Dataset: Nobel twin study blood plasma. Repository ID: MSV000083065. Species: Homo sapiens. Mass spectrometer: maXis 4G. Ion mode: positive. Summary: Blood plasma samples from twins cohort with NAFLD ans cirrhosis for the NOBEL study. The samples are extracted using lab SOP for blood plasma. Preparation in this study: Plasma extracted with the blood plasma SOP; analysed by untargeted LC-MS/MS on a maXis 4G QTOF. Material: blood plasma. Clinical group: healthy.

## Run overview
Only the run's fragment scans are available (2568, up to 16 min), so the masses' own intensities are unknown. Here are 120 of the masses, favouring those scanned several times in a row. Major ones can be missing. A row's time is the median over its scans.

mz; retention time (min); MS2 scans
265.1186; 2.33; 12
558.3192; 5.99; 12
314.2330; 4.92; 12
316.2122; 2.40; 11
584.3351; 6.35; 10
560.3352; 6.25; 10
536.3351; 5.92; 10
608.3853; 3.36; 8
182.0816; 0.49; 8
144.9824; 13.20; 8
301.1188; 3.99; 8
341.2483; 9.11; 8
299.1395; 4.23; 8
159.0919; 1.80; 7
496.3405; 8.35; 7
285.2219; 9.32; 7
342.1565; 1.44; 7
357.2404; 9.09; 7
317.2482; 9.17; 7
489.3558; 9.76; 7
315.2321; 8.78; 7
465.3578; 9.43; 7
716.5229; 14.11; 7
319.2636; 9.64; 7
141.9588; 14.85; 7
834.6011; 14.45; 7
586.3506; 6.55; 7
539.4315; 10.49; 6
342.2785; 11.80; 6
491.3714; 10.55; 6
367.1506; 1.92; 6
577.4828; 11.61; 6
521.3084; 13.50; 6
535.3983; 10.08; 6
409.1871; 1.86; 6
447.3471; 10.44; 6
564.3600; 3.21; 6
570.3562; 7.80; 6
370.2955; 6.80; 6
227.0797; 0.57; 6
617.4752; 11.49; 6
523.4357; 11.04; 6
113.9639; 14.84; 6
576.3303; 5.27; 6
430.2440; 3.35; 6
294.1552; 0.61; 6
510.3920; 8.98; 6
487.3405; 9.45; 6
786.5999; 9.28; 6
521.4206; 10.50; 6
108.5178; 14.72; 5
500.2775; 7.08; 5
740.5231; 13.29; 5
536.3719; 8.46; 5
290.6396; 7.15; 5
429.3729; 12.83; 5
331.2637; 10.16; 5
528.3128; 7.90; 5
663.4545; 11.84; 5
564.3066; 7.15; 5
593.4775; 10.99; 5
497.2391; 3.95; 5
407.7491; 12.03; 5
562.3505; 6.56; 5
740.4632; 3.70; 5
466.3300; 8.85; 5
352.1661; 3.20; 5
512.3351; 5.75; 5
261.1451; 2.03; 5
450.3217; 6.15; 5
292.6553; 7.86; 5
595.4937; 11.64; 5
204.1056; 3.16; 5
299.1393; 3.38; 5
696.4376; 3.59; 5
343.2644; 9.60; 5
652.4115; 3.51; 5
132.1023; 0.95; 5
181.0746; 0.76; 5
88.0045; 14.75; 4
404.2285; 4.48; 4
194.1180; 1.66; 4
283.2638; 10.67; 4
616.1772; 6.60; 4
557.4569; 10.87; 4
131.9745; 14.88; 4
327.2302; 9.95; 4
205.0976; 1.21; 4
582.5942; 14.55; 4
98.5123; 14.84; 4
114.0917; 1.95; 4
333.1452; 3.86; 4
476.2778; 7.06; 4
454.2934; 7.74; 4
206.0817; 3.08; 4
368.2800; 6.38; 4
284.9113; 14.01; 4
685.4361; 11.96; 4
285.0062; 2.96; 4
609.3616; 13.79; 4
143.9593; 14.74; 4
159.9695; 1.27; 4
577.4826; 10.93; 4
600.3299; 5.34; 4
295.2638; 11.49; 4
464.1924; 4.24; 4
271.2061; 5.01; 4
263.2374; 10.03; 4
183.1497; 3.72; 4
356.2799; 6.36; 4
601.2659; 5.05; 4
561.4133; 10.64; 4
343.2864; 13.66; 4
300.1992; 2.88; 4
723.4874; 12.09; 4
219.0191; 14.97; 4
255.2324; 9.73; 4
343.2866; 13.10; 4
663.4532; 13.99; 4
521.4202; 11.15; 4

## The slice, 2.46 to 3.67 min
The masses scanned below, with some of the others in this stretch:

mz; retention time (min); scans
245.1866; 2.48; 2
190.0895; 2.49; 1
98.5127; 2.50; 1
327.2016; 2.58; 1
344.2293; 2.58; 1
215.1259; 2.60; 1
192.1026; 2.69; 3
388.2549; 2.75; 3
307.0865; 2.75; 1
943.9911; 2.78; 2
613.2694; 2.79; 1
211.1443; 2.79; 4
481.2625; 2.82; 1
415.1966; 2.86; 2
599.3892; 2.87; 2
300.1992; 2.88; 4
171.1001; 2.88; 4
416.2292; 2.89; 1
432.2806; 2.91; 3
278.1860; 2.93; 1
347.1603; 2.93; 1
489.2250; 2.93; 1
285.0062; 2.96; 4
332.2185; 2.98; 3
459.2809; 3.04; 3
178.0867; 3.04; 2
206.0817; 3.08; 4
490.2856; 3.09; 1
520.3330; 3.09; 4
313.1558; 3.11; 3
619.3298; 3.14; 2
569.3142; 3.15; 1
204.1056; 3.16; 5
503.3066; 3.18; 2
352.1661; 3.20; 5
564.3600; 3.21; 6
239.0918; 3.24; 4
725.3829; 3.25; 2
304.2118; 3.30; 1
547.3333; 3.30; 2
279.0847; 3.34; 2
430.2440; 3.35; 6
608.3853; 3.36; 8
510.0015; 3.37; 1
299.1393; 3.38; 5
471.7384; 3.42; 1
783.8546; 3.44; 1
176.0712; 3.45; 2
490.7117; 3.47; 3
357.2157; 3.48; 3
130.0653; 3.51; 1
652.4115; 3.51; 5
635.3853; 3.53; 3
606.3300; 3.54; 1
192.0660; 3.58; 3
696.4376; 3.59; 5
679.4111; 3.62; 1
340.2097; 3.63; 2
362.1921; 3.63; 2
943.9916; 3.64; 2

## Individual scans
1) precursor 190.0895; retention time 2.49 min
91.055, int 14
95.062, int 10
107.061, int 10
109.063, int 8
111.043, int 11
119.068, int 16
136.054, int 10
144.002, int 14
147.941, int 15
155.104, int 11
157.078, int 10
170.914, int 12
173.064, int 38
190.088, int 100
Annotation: Precursor loses NH3 to 173.064.

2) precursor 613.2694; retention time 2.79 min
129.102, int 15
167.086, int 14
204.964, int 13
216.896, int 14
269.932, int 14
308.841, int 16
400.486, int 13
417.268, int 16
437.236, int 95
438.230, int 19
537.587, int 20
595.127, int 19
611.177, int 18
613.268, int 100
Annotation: By mass alone: 167.086 C13H11+, 129.102 C6H13N2O+.

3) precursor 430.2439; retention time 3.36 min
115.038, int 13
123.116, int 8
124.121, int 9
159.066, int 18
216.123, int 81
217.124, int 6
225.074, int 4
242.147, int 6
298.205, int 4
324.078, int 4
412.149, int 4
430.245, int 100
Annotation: Best ion formula, uncertain: C21H36NO8+. This scan alone may not settle the call.
Fragment ions:
  115.038: C5H7O3+
  123.116: C9H15+
  159.066: C7H11O4+
  216.123: C10H18NO4+
  430.245: precursor

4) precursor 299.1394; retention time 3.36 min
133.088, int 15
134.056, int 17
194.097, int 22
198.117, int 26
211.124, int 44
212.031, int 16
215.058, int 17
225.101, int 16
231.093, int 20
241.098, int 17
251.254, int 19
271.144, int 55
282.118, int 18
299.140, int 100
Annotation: Ion C17H19N2O3+, likely [M+H]+ of C17H18N2O3; structure open.

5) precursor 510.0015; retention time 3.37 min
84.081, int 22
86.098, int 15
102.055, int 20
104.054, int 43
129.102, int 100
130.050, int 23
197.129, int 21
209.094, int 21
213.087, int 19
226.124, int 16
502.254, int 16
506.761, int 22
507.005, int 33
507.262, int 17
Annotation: By mass alone: 130.050 C5H8NO3+, 129.102 C6H13N2O+, 102.055 C4H8NO2+, 84.081 C5H10N+. Commonly read as 84.081 (lysine or pipecolate immonium), though other structures fit.

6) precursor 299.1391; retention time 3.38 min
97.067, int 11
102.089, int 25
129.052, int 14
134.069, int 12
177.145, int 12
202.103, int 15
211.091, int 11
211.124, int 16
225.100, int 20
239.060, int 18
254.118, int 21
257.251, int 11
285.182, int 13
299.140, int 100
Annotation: Best ion formula, uncertain: C17H19N2O3+. This scan alone may not settle the call.

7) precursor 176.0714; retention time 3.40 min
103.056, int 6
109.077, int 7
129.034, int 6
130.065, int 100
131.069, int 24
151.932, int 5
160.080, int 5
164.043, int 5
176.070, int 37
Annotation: [M+H]+ of C10H9NO2; best candidate, uncertain: Indole-3-acetic acid, O=C(O)Cc1c[nH]c2ccccc12. This scan alone may not settle the call.
Fragment ions:
  129.034: C9H5O+ (CH5NO lost)
  130.065: C9H8N+ (CH2O2 lost)
  176.070: precursor
Ranked candidates for C10H9NO2 [M+H]+:
  Indole-3-acetic acid, O=C(O)Cc1c[nH]c2ccccc12: 70%
  not listed: 30%

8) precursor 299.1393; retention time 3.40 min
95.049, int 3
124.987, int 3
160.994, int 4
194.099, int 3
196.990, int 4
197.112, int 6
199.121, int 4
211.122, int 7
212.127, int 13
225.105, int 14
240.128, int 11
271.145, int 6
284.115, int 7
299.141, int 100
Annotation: Best ion formula, uncertain: C17H19N2O3+.

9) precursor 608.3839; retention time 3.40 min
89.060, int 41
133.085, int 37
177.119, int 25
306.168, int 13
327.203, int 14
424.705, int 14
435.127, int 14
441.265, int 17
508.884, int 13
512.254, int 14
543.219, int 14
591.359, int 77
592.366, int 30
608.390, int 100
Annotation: Precursor loses NH3 to 591.359. By mass alone: 89.060 C4H9O2+. Commonly read as 89.060 (polyethylene glycol unit), though other structures fit.

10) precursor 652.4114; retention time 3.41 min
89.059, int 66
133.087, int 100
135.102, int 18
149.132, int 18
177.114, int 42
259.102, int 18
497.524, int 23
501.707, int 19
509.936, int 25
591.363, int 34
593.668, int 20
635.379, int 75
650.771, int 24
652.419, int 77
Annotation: By mass alone: 135.102 C6H15O3+, 133.087 C6H13O3+, 89.059 C4H9O2+. Commonly read as 133.087 (polyethylene glycol unit), 89.059 (polyethylene glycol unit), though other structures fit.

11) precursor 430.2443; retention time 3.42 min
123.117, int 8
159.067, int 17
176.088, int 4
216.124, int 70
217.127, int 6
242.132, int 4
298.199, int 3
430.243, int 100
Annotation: Best ion formula, uncertain: C21H36NO8+. This scan alone may not settle the call.
Fragment ions:
  123.117: C9H15+
  216.124: C10H18NO4+
  430.243: precursor

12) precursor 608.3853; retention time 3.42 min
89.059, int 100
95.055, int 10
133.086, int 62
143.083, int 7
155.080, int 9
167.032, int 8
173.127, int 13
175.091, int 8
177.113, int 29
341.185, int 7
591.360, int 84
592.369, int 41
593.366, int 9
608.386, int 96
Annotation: [M+NH4]+ of C26H54O14, probably HO-PEG13-OH, OCCOCCOCCOCCOCCOCCOCCOCCOCCOCCOCCOCCOCCO. Likely class: Organooxygen compounds.
Fragment ions:
  89.059: C4H9O2+ (piece *CCOCCO)
  133.086: C6H13O3+ (piece *CCOCCOCCO)
  177.113: C8H17O4+ (piece *CCOCCOCCOCCO)
  591.360: C26H55O14+ (NH3 lost)
  608.386: precursor
Ranked candidates for C26H54O14 [M+NH4]+:
  HO-PEG13-OH, OCCOCCOCCOCCOCCOCCOCCOCCOCCOCCOCCOCCOCCO: 85%
  not listed: 15%

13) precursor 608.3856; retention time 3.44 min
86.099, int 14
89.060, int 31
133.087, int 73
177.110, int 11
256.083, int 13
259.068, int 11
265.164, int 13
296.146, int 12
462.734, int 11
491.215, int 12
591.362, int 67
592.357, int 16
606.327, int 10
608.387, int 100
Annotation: Best ion formula, uncertain: C26H58NO14+.
Fragment ions:
  89.060: C4H9O2+
  133.087: C6H13O3+
  256.083: C11H14NO6+
  259.068: C10H13NO7+•
  265.164: C12H25O6+
  591.362: C26H55O14+ (NH3 lost)
  592.357: C25H54NO14+ (CH4 lost)
  608.387: precursor

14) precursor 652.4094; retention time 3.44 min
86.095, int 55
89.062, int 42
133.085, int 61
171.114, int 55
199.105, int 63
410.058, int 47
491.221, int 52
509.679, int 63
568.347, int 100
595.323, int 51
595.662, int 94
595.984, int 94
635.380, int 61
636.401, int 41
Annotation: Best ion formula, uncertain: C28H62NO15+. This scan alone may not settle the call. Much of the strong signal is not assigned to this ion.

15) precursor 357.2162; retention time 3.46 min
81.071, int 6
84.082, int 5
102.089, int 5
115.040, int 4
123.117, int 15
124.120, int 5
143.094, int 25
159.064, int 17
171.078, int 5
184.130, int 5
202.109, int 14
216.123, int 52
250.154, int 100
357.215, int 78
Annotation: By mass alone: 123.117 C9H15+, 81.071 C6H9+.

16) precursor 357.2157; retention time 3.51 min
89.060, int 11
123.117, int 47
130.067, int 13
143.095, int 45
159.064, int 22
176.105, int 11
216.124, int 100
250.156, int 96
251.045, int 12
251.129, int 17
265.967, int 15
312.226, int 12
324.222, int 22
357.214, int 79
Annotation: By mass alone: 123.117 C9H15+, 89.060 C4H9O2+.

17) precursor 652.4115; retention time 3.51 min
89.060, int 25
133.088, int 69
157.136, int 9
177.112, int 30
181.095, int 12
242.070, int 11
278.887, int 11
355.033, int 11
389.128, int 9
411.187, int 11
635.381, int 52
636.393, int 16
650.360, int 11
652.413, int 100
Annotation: Composition C28H62NO15+; not identified further. This scan alone may not settle the call.

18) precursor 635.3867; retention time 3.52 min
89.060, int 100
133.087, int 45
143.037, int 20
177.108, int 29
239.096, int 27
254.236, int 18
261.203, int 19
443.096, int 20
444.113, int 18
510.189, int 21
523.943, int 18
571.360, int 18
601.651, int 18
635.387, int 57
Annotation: Best ion formula, uncertain: C28H59O15+. This scan alone may not settle the call. Much of the strong signal is not assigned to this ion.

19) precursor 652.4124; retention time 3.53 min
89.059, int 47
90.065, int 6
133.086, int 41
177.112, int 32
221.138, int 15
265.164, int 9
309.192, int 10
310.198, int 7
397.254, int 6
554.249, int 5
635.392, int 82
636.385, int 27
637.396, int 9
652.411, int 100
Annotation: Composition C28H62NO15+; not identified further. Likely class: Organooxygen compounds.
Fragment ions:
  89.059: C4H9O2+
  133.086: C6H13O3+
  177.112: C8H17O4+
  221.138: C10H21O5+
  265.164: C12H25O6+
  309.192: C14H29O7+
  652.411: precursor

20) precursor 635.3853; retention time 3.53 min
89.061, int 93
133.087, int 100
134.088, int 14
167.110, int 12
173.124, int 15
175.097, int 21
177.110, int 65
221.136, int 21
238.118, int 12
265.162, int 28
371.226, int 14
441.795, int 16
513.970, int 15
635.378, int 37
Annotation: Unassigned.

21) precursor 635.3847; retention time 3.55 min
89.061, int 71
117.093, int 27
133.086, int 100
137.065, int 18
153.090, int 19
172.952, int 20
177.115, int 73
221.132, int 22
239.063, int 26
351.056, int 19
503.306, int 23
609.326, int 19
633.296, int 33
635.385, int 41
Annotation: [M+H]+ of C28H58O15, probably HO-PEG14-OH, OCCOCCOCCOCCOCCOCCOCCOCCOCCOCCOCCOCCOCCOCCO. Much of the strong signal is not assigned to this ion.

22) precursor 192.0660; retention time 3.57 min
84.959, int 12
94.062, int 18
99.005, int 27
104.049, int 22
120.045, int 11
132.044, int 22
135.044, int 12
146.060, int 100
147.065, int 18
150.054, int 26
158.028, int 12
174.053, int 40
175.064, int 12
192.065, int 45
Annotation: Composition C10H10NO3+; not identified further. This scan alone may not settle the call.
Fragment ions:
  104.049: C7H6N+ (C3H4O3 lost)
  120.045: C7H6NO+ (C3H4O2 lost)
  132.044: C8H6NO+ (C2H4O2 lost)
  135.044: C8H7O2+ (C2H3NO lost)
  146.060: C9H8NO+ (CH2O2 lost)
  150.054: C8H8NO2+ (C2H2O lost)
  175.064: C10H9NO2+•
  192.065: precursor
Ranked candidates for C10H9NO3 [M+H]+:
  (2-oxo-2,3-dihydro-1H-indol-3-yl)acetic acid, O=C(O)CC1C(O)=Nc2ccccc21: 14%
  not listed: 86%

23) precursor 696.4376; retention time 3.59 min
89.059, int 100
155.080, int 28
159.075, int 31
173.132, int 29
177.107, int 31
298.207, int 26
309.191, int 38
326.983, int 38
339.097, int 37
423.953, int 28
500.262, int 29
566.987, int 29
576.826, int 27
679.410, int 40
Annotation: Best ion formula, uncertain: C30H66NO16+. This scan alone may not settle the call.

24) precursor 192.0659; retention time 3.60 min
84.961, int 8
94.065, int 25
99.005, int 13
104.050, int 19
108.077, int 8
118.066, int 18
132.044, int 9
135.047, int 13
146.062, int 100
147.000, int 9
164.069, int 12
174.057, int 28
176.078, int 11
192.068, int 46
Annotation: Ion C10H10NO3+, likely [M+H]+ of C10H9NO3; structure open.

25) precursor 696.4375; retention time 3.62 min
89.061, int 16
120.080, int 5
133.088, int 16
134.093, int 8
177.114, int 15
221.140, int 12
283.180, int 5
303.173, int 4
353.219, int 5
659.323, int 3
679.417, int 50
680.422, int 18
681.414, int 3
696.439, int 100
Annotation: Best ion formula, uncertain: C30H66NO16+.

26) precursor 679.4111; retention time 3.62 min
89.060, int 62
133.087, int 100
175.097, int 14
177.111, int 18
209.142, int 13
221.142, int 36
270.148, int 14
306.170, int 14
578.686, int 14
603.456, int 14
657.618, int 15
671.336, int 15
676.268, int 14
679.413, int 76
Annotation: [M+H]+ of C30H62O16, probably HO-PEG15-OH, OCCOCCOCCOCCOCCOCCOCCOCCOCCOCCOCCOCCOCCOCCOCCO.

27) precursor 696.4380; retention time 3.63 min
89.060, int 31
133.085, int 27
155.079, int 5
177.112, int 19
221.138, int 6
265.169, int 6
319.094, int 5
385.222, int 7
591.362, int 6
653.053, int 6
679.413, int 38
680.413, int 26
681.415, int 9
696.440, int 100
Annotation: Elutes with scan 26, and the two masses fit one molecule, C30H62O16, as [M+H]+ there and [M+NH4]+ here. HO-PEG15-OH, OCCOCCOCCOCCOCCOCCOCCOCCOCCOCCOCCOCCOCCOCCOCCO; C30H62O16, [M+NH4]+. No standard was run.

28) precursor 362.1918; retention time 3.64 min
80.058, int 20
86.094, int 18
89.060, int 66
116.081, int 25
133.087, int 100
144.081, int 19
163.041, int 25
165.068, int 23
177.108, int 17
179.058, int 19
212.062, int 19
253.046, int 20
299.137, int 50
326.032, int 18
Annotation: By mass alone: 144.081 C10H10N+, 89.060 C4H9O2+. Commonly read as 89.060 (polyethylene glycol unit), though other structures fit.

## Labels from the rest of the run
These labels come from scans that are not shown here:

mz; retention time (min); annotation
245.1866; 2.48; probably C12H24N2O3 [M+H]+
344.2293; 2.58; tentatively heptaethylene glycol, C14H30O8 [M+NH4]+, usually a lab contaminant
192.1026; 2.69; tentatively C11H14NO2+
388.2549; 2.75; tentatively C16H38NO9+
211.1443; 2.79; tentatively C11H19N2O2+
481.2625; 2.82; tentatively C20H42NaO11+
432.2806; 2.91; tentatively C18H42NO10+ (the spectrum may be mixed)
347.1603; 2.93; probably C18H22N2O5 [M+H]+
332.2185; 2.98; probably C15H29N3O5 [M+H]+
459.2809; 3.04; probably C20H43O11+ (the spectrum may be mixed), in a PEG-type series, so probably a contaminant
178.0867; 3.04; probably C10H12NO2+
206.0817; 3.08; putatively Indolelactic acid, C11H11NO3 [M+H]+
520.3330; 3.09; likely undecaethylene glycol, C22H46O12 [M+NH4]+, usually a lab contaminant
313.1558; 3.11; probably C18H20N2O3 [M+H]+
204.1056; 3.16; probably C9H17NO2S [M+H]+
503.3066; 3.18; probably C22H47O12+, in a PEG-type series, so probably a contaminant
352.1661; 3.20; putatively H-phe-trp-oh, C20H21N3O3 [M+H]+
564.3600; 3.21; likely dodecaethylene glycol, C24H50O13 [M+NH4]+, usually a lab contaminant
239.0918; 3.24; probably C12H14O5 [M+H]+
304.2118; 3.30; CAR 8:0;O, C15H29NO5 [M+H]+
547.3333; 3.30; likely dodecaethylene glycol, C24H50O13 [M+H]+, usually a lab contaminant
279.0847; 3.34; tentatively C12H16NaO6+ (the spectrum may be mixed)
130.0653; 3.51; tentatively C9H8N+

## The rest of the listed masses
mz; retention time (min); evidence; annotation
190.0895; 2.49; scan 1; unknown
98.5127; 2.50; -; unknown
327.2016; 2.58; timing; probably [M+H]+ of the molecule that gives 344.2293 (tentatively heptaethylene glycol), usually a lab contaminant
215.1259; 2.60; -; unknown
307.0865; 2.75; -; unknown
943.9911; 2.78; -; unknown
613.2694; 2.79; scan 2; unknown
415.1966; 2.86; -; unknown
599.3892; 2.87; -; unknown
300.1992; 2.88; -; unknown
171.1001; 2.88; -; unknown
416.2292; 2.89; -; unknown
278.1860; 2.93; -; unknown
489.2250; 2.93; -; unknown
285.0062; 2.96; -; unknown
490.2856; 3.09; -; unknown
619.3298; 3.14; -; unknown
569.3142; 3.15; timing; probably [M+Na]+ of the molecule that gives 564.3600 (likely dodecaethylene glycol), usually a lab contaminant
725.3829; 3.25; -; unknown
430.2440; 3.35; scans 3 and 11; tentatively C21H36NO8+
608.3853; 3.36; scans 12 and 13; likely HO-PEG13-OH, C26H54O14 [M+NH4]+, usually a lab contaminant
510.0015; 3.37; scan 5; unknown
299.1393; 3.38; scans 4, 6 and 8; probably C17H18N2O3 [M+H]+
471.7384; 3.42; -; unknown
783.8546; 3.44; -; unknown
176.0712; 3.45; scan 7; tentatively Indole-3-acetic acid, C10H9NO2 [M+H]+
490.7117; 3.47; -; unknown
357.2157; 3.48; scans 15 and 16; unknown
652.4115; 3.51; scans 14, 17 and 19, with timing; probably [M+NH4]+ of the molecule that gives 635.3853 (likely HO-PEG14-OH), usually a lab contaminant
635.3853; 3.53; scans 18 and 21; likely HO-PEG14-OH, C28H58O15 [M+H]+ (the spectrum may be mixed), usually a lab contaminant
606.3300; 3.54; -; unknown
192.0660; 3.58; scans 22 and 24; probably C10H9NO3 [M+H]+
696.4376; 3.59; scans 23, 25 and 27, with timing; probably [M+NH4]+ of the molecule that gives 679.4111 (likely HO-PEG15-OH), usually a lab contaminant
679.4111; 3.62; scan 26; likely HO-PEG15-OH, C30H62O16 [M+H]+, usually a lab contaminant
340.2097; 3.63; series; likely a PEG-type polymer or detergent, in a series 44.026 Da apart in neutral mass
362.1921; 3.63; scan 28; unknown
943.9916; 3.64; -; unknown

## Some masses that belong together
- At 2.58 min, 2 masses probably come from one molecule, tentatively heptaethylene glycol (C14H30O8), usually a lab contaminant: 344.2293 [M+NH4]+ and 327.2016 [M+H]+.
- At 3.21 min, 2 masses probably come from one molecule, likely dodecaethylene glycol (C24H50O13), usually a lab contaminant: 564.3600 [M+NH4]+ and 569.3142 [M+Na]+.
- At 3.53 min, 2 masses probably come from one molecule, likely HO-PEG14-OH (C28H58O15), usually a lab contaminant: 635.3853 [M+H]+ and 652.4115 [M+NH4]+.
- At 3.62 min, 2 masses probably come from one molecule, likely HO-PEG15-OH (C30H62O16), usually a lab contaminant: 679.4111 [M+H]+ and 696.4376 [M+NH4]+.